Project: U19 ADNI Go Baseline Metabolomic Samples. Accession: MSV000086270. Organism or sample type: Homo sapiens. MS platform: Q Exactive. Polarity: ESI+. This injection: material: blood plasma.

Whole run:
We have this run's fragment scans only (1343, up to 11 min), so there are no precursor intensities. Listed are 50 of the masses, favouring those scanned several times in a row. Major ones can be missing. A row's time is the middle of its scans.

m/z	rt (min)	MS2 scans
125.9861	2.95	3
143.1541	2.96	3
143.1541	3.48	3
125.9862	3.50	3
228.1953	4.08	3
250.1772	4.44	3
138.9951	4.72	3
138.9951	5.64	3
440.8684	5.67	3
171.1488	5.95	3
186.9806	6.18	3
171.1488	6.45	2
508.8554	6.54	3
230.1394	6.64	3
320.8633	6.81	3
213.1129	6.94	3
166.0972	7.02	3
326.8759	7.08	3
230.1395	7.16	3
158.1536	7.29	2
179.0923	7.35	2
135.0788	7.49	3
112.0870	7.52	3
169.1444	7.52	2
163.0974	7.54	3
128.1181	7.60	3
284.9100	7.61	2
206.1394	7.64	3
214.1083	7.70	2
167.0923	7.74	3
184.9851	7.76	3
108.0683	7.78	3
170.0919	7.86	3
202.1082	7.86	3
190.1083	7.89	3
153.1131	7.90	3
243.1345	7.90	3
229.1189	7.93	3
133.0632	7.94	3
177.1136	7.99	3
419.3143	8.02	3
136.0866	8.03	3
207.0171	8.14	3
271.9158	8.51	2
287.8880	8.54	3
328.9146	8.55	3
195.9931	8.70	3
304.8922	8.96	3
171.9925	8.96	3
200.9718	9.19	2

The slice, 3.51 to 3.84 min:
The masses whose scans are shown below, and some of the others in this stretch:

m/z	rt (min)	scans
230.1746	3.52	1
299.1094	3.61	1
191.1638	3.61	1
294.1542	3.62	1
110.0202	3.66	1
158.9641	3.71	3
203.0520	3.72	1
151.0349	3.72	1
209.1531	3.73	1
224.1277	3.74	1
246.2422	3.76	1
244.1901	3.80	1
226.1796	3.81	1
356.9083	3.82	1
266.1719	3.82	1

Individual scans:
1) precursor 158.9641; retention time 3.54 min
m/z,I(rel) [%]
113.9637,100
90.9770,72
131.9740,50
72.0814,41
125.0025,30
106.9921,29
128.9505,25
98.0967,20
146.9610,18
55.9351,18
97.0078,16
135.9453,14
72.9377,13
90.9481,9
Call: Reads as salt cluster ion. This scan alone may not settle the call. (p = 0.78)

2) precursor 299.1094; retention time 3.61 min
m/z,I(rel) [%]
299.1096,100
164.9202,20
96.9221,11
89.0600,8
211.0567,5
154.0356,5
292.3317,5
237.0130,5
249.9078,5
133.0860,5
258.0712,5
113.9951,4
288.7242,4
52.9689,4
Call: Composition C12H20NaO7+; not identified further. This ion alone may not settle the call.

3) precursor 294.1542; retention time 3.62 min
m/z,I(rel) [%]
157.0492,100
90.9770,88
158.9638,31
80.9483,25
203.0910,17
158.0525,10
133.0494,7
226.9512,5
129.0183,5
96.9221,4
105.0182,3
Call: [M+NH4]+ of C12H20O7, probably Triethyl citrate, CCOC(=O)CC(O)(CC(=O)OCC)C(=O)OCC. Much of the strong signal is not assigned to this ion.

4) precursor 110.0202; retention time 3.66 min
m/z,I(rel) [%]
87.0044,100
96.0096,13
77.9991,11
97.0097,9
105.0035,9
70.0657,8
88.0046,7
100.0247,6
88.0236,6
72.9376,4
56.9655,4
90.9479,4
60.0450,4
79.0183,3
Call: Reads as inorganic or metal-containing ion. (p = 0.91)

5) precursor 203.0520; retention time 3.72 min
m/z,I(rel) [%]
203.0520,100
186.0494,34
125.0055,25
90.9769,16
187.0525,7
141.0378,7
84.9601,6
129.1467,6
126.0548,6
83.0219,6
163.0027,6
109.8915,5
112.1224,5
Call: [M+H]+ of C12H10OS, probably Diphenylsulfoxide, [O-][S+](c1ccccc1)c1ccccc1.

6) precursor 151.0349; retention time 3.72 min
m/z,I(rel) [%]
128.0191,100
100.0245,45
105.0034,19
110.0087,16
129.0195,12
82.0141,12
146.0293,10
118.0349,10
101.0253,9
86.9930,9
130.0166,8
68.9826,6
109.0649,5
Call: Probably not a sample metabolite as such: magnesium adduct ion, MgC5H7N2O2+. (p = 0.79)

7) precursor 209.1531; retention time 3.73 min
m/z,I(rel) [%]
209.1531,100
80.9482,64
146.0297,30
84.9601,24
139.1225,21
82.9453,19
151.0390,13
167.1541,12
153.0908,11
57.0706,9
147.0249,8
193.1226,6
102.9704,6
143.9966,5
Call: Composition C13H21O2+; not identified further. This scan alone may not settle the call. Much of the strong signal is not assigned to this ion.

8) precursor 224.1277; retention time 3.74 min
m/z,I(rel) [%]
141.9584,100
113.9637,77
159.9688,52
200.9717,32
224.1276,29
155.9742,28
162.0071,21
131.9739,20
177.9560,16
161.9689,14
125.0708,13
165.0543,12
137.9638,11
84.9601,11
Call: Best ion formula, uncertain: C12H18NO3+. The call may need more than this one scan. Much of the strong signal is not assigned to this ion.

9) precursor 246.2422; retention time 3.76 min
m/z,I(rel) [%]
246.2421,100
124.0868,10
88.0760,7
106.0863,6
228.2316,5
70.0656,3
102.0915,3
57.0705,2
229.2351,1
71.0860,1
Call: Composition C14H32NO2+; not identified further. (p = 1.00).
Annotated peaks:
  m/z 246.2421 C14H32NO2+ (precursor)
  m/z 228.2316 C14H30NO+ (loss of H2O)
  m/z 71.0860 C5H11+
  m/z 57.0705 C4H9+

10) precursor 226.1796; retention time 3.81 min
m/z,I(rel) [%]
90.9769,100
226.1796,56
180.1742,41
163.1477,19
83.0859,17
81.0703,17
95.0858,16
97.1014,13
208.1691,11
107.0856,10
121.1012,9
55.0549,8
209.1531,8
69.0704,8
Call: Best ion formula, uncertain: C13H24NO2+. (p = 0.88).
Annotated peaks:
  m/z 226.1796 C13H24NO2+ (precursor)
  m/z 209.1531 C13H21O2+ (loss of NH3)
  m/z 208.1691 C13H22NO+ (loss of H2O)
  m/z 180.1742 C12H22N+ (loss of CH2O2)
  m/z 163.1477 C12H19+ (loss of CH5NO2)
  m/z 121.1012 C9H13+
  m/z 107.0856 C8H11+
  m/z 97.1014 C7H13+
  m/z 95.0858 C7H11+
  m/z 83.0859 C6H11+
  m/z 81.0703 C6H9+
  m/z 69.0704 C5H9+
  m/z 55.0549 C4H7+

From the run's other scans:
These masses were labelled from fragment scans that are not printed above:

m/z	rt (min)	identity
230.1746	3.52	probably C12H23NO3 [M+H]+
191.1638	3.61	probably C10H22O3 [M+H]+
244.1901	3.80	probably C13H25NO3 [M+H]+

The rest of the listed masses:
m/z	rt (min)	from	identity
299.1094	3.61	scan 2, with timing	probably [M+Na]+ of the molecule that gives 294.1542 (likely Triethyl citrate), usually a lab contaminant
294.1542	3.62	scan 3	likely Triethyl citrate, C12H20O7 [M+NH4]+ (the spectrum may be mixed), usually a lab contaminant
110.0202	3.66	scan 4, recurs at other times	probably an inorganic or metal-containing ion (perhaps background, or a peak's tail)
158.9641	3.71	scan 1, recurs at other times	probably a salt cluster ion (perhaps background, or a peak's tail)
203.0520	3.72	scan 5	likely Diphenylsulfoxide, C12H10OS [M+H]+, usually a lab contaminant
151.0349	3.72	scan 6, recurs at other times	probably a magnesium adduct ion (perhaps background, or a peak's tail)
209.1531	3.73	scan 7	probably C13H21O2+ (the spectrum may be mixed)
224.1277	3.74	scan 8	tentatively C12H18NO3+ (the spectrum may be mixed)
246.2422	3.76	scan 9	C14H32NO2+
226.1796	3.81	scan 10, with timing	probably [M+H-H2O]+ of the molecule that gives 244.1901 (C13H25NO3)
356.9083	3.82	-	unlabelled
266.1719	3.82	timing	probably [M+Na]+ of the molecule that gives 244.1901 (C13H25NO3)

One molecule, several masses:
- At 3.62 min, 2 masses probably come from one molecule, likely Triethyl citrate (C12H20O7), usually a lab contaminant: 294.1542 [M+NH4]+ and 299.1094 [M+Na]+.
- At 3.80 min, 3 masses probably come from one molecule, C13H25NO3: 244.1901 [M+H]+, 266.1719 [M+Na]+ and 226.1796 [M+H-H2O]+.